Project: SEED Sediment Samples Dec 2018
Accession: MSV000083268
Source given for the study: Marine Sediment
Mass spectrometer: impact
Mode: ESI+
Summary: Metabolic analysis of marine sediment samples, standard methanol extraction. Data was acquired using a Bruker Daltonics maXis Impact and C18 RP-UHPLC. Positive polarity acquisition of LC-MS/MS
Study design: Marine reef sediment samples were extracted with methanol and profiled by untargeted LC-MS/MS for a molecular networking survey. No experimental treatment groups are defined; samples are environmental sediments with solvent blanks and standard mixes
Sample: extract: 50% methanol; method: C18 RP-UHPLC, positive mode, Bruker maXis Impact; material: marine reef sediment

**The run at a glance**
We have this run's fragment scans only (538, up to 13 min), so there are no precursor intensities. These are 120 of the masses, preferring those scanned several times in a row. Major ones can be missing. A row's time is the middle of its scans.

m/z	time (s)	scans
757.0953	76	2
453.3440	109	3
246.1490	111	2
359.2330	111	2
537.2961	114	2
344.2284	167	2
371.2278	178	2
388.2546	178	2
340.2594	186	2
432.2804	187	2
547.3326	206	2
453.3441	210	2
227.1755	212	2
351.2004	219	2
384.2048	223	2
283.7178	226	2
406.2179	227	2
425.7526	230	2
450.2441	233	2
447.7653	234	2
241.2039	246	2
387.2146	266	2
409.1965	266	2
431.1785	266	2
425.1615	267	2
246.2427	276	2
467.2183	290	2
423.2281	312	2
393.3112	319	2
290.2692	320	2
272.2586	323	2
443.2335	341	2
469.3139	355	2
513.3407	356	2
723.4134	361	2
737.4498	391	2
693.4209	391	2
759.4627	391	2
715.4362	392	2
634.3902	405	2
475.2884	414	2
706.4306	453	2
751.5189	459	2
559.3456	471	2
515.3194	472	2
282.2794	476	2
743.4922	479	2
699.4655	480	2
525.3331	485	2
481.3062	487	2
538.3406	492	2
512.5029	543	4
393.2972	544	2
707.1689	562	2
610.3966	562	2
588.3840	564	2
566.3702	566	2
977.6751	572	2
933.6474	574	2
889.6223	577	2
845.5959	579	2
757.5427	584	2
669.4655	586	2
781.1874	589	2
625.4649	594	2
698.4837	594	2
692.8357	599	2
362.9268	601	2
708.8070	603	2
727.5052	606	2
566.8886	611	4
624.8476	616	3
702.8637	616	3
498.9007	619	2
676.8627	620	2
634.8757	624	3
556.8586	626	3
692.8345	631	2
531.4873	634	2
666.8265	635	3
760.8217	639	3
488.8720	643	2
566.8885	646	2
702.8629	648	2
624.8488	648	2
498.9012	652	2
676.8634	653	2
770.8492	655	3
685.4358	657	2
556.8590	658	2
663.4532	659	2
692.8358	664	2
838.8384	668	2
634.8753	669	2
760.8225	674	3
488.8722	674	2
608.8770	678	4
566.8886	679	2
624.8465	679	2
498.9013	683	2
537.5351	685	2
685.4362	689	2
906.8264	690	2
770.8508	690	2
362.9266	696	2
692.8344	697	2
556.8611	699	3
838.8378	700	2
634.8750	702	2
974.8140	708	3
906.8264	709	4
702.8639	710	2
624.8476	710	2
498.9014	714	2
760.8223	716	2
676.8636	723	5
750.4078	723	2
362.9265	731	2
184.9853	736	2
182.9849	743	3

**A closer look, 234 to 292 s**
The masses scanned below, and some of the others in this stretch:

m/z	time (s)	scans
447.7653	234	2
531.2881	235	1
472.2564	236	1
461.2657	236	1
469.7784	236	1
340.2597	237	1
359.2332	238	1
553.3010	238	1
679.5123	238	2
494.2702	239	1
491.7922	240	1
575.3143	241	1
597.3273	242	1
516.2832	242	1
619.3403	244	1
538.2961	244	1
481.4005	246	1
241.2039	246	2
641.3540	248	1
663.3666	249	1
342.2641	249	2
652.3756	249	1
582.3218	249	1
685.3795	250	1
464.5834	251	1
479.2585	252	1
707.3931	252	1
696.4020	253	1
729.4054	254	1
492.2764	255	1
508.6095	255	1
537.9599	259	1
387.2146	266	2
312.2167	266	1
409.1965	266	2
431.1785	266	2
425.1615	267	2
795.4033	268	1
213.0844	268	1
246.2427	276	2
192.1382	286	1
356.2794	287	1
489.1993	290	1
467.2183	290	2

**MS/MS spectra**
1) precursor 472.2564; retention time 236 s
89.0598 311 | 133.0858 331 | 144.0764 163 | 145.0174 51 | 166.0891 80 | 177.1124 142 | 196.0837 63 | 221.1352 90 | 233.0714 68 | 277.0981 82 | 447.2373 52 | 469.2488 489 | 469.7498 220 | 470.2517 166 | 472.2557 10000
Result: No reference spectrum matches. No formula scored well. Small ions: 144.0764 C5H10N3O2+, 133.0858 C6H13O3+, 89.0598 C4H9O2+. Possible markers: 133.0858 (polyethylene glycol unit), 89.0598 (polyethylene glycol unit).

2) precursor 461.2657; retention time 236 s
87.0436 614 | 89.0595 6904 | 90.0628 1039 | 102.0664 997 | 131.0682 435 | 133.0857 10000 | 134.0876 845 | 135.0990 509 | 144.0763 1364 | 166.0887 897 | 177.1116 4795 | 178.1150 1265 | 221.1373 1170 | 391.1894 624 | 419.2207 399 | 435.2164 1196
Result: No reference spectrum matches. No formula scored well. Small ions: 144.0763 C5H10N3O2+, 133.0857 C6H13O3+, 102.0664 C3H8N3O+, 89.0595 C4H9O2+, 87.0436 C4H7O2+. Possible markers: 133.0857 (polyethylene glycol unit), 89.0595 (polyethylene glycol unit).

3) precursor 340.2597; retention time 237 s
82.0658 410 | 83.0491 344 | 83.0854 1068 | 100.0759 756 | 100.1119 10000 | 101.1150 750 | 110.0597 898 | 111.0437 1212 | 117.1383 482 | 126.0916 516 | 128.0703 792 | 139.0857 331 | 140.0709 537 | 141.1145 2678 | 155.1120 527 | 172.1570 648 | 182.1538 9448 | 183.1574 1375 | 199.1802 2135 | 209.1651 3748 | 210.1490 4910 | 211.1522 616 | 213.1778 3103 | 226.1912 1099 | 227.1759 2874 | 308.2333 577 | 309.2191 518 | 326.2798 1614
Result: Ion formula probably C18H34N3O3+.
Assigned peaks: 82.0658: C5H8N+; 83.0854: C6H11+; 100.0759: C5H10NO+; 100.1119: C6H14N+; 110.0597: C6H8NO+; 111.0437: C6H7O2+; 117.1383: C6H17N2+; 126.0916: C7H12NO+; 128.0703: C6H10NO2+; 140.0709: C7H10NO2+; 182.1538: C11H20NO+; 199.1802: C11H23N2O+; 209.1651: C12H21N2O+; 210.1490: C12H20NO2+; 226.1912: C12H24N3O+; 227.1759: C12H23N2O2+; 308.2333: C17H30N3O2+
Possible structures for C18H33N3O3 [M+H]+ (probability): O=C1CCCCCNC(=O)CCCCC(=O)NCCCCCCN1 (in silico) (0.23); none of these (0.77)

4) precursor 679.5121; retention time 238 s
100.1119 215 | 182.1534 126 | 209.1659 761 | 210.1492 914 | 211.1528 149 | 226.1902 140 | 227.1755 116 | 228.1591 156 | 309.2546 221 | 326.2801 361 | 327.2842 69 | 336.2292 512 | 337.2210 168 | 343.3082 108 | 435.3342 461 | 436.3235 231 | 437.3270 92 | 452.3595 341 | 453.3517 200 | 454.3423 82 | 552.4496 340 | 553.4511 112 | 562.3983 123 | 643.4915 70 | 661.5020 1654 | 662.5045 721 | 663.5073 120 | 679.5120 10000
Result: [M+H]+ of C36H66N6O6; best candidate, uncertain: O=C1CCCCC(=O)NCCCCCCNC(=O)CCCCC(=O)NCCCCCCNC(=O)CCCCC(=O)NCCCCCCN1.
Assigned peaks: 100.1119: C6H14N+; 182.1534: C11H20NO+; 210.1492: C12H20NO2+; 226.1902: C12H24N3O+; 227.1755: C12H23N2O2+; 228.1591: C12H22NO3+; 326.2801: C18H36N3O2+; 435.3342: C26H45NO4+•; 452.3595: C24H46N5O3+; 643.4915: C36H63N6O4+; 661.5020: C36H65N6O5+; 679.5120: C36H67N6O6+ (precursor)
Possible structures for C36H66N6O6 [M+H]+ (probability): O=C1CCCCC(=O)NCCCCCCNC(=O)CCCCC(=O)NCCCCCCNC(=O)CCCCC(=O)NCCCCCCN1 (0.60); none of these (0.40)

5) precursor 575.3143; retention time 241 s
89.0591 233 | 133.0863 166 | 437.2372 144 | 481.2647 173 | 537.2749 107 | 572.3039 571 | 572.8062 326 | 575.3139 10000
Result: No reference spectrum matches. No formula scored well. Small ions: 133.0863 C6H13O3+, 89.0591 C4H9O2+. Possible markers: 133.0863 (polyethylene glycol unit), 89.0591 (polyethylene glycol unit).

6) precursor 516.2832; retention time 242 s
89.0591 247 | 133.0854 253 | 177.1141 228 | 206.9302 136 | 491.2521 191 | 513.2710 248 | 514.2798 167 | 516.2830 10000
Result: Ion formula probably C22H46NO10S+. This scan alone may not settle the call.

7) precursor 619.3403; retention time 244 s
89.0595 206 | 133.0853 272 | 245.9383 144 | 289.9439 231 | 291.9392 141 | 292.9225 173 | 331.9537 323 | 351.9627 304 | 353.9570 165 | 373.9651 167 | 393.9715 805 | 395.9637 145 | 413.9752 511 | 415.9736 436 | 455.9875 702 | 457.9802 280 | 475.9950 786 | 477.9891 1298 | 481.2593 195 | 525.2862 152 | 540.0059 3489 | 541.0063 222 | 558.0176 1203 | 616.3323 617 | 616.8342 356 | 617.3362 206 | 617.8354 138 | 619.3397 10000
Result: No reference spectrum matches. No formula scored well. Small ions: 133.0853 C6H13O3+, 89.0595 C4H9O2+.

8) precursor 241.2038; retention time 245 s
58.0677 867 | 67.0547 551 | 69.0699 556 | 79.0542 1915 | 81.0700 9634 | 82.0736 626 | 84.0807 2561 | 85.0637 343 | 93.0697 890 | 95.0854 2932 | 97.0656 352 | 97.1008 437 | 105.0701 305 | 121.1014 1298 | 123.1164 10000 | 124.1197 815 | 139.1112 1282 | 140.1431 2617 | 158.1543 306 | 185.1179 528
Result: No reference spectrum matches. No formula scored well. Small ions: 140.1431 C9H18N+, 84.0807 C5H10N+. Possible markers: 84.0807 (lysine or pipecolate immonium).

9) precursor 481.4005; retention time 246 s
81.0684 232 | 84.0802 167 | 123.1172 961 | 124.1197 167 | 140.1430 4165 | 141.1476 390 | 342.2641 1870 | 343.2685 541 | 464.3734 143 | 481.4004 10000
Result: [M+H]+ of C28H52N2O4; best candidate, uncertain: Bis(2,2,6,6-tetramethyl-4-piperidyl)sebacate, CC1(C)CC(OC(=O)CCCCCCCCC(=O)OC2CC(C)(C)NC(C)(C)C2)CC(C)(C)N1.
Assigned peaks: 84.0802: C5H10N+; 123.1172: C9H15+; 140.1430: C9H18N+; 342.2641: C19H36NO4+; 481.4004: C28H53N2O4+ (precursor)
Possible structures for C28H52N2O4 [M+H]+ (probability): Bis(2,2,6,6-tetramethyl-4-piperidyl)sebacate, CC1(C)CC(OC(=O)CCCCCCCCC(=O)OC2CC(C)(C)NC(C)(C)C2)CC(C)(C)N1 (0.66); CCCCCCCC(C(=O)OC1CC(C)(C)NC(C)(C)C1)C(=O)OC1CC(C)(C)NC(C)(C)C1 (0.04); none of these (0.30)

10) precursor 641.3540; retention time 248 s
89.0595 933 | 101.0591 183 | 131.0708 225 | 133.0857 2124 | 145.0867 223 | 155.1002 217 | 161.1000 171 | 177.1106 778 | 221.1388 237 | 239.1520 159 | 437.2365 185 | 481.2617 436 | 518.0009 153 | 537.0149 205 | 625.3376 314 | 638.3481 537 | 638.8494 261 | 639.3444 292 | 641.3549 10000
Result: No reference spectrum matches. No formula scored well. Small ions: 133.0857 C6H13O3+, 89.0595 C4H9O2+. Possible markers: 133.0857 (polyethylene glycol unit), 89.0595 (polyethylene glycol unit).

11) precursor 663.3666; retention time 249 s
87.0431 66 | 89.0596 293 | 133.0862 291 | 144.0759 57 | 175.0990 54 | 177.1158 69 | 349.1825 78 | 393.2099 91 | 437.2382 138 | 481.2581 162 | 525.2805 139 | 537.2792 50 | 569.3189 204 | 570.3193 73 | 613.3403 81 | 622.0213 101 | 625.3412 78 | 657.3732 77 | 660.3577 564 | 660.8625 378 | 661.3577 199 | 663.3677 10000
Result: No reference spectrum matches. No formula scored well. Small ions: 133.0862 C6H13O3+, 89.0596 C4H9O2+. Possible markers: 133.0862 (polyethylene glycol unit), 89.0596 (polyethylene glycol unit).

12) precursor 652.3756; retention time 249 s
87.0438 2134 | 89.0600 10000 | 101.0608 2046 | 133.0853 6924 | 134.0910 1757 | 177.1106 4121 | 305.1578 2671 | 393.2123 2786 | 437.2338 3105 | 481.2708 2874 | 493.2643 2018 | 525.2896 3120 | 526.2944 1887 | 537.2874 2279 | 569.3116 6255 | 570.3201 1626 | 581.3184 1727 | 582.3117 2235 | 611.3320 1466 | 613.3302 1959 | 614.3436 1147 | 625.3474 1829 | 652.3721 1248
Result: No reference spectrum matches. No formula scored well. Small ions: 89.0600 C4H9O2+, 87.0438 C4H7O2+. Possible markers: 89.0600 (polyethylene glycol unit).

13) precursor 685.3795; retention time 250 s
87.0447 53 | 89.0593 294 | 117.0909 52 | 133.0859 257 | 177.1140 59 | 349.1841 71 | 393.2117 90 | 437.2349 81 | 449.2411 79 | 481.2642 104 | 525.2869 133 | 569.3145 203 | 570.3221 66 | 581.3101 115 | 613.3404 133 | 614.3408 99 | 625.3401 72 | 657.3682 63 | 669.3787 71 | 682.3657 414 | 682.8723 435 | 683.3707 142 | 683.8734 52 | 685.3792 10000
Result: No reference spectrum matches. No formula scored well. Small ions: 133.0859 C6H13O3+, 117.0909 C6H13O2+, 89.0593 C4H9O2+. Possible markers: 133.0859 (polyethylene glycol unit), 89.0593 (polyethylene glycol unit).

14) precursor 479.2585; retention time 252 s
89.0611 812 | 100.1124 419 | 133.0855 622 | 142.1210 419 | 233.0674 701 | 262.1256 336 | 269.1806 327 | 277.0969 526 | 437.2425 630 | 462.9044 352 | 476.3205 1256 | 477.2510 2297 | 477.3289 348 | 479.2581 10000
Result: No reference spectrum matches. No formula scored well. Small ions: 133.0855 C6H13O3+, 100.1124 C6H14N+. Possible markers: 133.0855 (polyethylene glycol unit).

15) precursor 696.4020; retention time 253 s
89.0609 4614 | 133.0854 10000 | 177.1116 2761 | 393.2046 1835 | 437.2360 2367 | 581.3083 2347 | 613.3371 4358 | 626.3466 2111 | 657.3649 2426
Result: Ion formula C29H62NO17+; adduct and structure open. This scan alone may not settle the call.

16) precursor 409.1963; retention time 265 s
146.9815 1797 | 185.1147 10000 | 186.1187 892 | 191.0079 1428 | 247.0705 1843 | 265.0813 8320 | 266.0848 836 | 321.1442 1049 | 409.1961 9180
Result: [M+Na]+ of C16H35O8P; best candidate, uncertain: bis[2-(2-butoxyethoxy)ethyl] hydrogen phosphate, CCCCOCCOCCOP(=O)(O)OCCOCCOCCCC.
Assigned peaks: 146.9815: C2H5NaO4P+; 185.1147: C8H18NaO3+; 191.0079: C4H9NaO5P+; 247.0705: C8H17NaO5P+; 265.0813: C8H19NaO6P+; 321.1442: C12H27NaO6P+; 409.1961: C16H35NaO8P+ (precursor)
Possible structures for C16H35O8P [M+Na]+ (probability): bis[2-(2-butoxyethoxy)ethyl] hydrogen phosphate, CCCCOCCOCCOP(=O)(O)OCCOCCOCCCC (0.69); none of these (0.31)

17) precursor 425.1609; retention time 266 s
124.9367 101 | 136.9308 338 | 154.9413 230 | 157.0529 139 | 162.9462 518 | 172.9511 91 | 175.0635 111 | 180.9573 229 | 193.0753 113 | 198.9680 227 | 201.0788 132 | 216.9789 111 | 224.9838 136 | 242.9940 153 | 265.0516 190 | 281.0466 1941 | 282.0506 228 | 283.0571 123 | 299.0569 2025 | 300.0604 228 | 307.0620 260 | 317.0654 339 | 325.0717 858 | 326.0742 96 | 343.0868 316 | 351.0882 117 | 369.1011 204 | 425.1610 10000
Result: Likely metal adduct ion.

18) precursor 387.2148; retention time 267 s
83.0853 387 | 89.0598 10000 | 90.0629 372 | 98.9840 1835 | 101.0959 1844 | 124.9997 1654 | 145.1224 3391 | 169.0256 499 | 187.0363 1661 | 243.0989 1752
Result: Elutes with scan 16, and the two masses fit one molecule, C16H35O8P, as [M+Na]+ there and [M+H]+ here. [M+H]+ of C16H35O8P, probably bis[2-(2-butoxyethoxy)ethyl] hydrogen phosphate, CCCCOCCOCCOP(=O)(O)OCCOCCOCCCC. Likely class: Organic phosphoric acids and derivatives.
Assigned peaks: 89.0598: C4H9O2+; 98.9840: H4O4P+; 101.0959: C6H13O+ from *CCOCCCC; 124.9997: C2H6O4P+; 145.1224: C8H17O2+ from *CCOCCOCCCC; 169.0256: C4H10O5P+; 187.0363: C4H12O6P+; 243.0989: C8H20O6P+ from *OP(=O)(O)OCCOCCOCCCC
Possible structures for C16H35O8P [M+H]+ (probability): bis[2-(2-butoxyethoxy)ethyl] hydrogen phosphate, CCCCOCCOCCOP(=O)(O)OCCOCCOCCCC (0.70); none of these (0.30)

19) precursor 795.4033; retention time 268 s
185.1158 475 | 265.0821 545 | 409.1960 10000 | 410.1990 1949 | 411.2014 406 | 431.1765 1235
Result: Elutes with scan 18, and together they fit one molecule, C16H35O8P, as [M+H]+ there and [2M+Na]+ here. So this ion is probably C32H70NaO16P2+.

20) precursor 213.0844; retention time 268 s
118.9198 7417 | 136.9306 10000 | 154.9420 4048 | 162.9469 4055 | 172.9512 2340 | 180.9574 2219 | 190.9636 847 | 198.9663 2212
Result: Likely inorganic or metal-containing ion.

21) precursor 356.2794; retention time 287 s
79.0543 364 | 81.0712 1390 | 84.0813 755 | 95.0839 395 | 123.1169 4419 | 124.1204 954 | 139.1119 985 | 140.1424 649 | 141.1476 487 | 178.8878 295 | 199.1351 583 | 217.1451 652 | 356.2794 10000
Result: Ion C20H38NO4+, likely [M+H]+ of C20H37NO4; structure open. This scan alone may not settle the call.
Assigned peaks: 79.0543: C6H7+; 84.0813: C5H10N+; 123.1169: C9H15+; 139.1119: C9H15O+; 140.1424: C9H18N+; 356.2794: C20H38NO4+ (precursor)

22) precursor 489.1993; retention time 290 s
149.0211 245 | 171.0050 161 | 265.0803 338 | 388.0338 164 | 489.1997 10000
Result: Ion formula probably C26H30N2NaO6+. This scan alone may not settle the call.

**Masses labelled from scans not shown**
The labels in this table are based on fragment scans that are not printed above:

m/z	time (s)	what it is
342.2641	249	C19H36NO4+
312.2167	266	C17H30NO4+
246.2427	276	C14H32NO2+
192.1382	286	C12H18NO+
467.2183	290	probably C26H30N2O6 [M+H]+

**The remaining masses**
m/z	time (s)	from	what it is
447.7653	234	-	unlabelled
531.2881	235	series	likely an ethoxylated polymer, one of a series 44.026 Da apart in neutral mass
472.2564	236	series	likely an ethoxylated polymer, one of a series 44.026 Da apart in neutral mass
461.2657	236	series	likely an ethoxylated polymer, one of a series 44.026 Da apart in neutral mass
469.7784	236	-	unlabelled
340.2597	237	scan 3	tentatively C18H34N3O3+
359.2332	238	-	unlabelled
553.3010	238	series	likely an ethoxylated polymer, one of a series 44.026 Da apart in neutral mass
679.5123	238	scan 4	tentatively O=C1CCCCC(=O)NCCCCCCNC(=O)CCCCC(=O)NCCCCCCNC(=O)CCCCC(=O)NCCCCCCN1, C36H66N6O6 [M+H]+, usually a lab contaminant
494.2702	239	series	likely an ethoxylated polymer, one of a series 44.026 Da apart in neutral mass
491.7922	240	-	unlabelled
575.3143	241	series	likely an ethoxylated polymer, one of a series 44.026 Da apart in neutral mass
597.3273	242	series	likely an ethoxylated polymer, one of a series 44.026 Da apart in neutral mass
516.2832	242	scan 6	tentatively C22H46NO10S+, in a PEG-type series, so probably a contaminant
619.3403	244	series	likely an ethoxylated polymer, one of a series 44.026 Da apart in neutral mass
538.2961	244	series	likely an ethoxylated polymer, one of a series 44.026 Da apart in neutral mass
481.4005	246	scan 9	tentatively Bis(2,2,6,6-tetramethyl-4-piperidyl)sebacate, C28H52N2O4 [M+H]+, usually a lab contaminant
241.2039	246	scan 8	unlabelled
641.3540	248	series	likely an ethoxylated polymer, one of a series 44.026 Da apart in neutral mass
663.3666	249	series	likely an ethoxylated polymer, one of a series 44.026 Da apart in neutral mass
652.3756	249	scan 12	unlabelled
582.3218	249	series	likely an ethoxylated polymer, one of a series 44.026 Da apart in neutral mass
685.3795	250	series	likely an ethoxylated polymer, one of a series 44.026 Da apart in neutral mass
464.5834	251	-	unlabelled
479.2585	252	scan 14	unlabelled
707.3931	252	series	likely an ethoxylated polymer, one of a series 44.026 Da apart in neutral mass
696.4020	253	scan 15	probably C29H62NO17+
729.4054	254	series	likely an ethoxylated polymer, one of a series 44.026 Da apart in neutral mass
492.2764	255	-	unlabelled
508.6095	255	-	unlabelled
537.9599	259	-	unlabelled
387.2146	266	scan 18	likely bis[2-(2-butoxyethoxy)ethyl] hydrogen phosphate, C16H35O8P [M+H]+, usually a lab contaminant
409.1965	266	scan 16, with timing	probably [M+Na]+ of the molecule that gives 387.2146 (C16H35O8P), usually a lab contaminant
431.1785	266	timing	probably [M+2Na-H]+ of the molecule that gives 387.2146 (C16H35O8P), usually a lab contaminant
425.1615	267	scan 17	probably a metal adduct ion
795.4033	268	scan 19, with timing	probably [2M+Na]+ of the molecule that gives 387.2146 (C16H35O8P), usually a lab contaminant
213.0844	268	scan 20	probably an inorganic or metal-containing ion
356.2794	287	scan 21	probably C20H37NO4 [M+H]+
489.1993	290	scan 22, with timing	probably [M+Na]+ of the molecule that gives 467.2183 (C26H30N2O6)

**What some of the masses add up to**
- At 266 s, 4 masses probably come from one molecule, likely bis[2-(2-butoxyethoxy)ethyl] hydrogen phosphate (C16H35O8P), usually a lab contaminant: 387.2146 [M+H]+, 409.1965 [M+Na]+, 431.1785 [M+2Na-H]+ and 795.4033 [2M+Na]+.
- At 290 s, 2 masses probably come from one molecule, C26H30N2O6: 467.2183 [M+H]+ and 489.1993 [M+Na]+.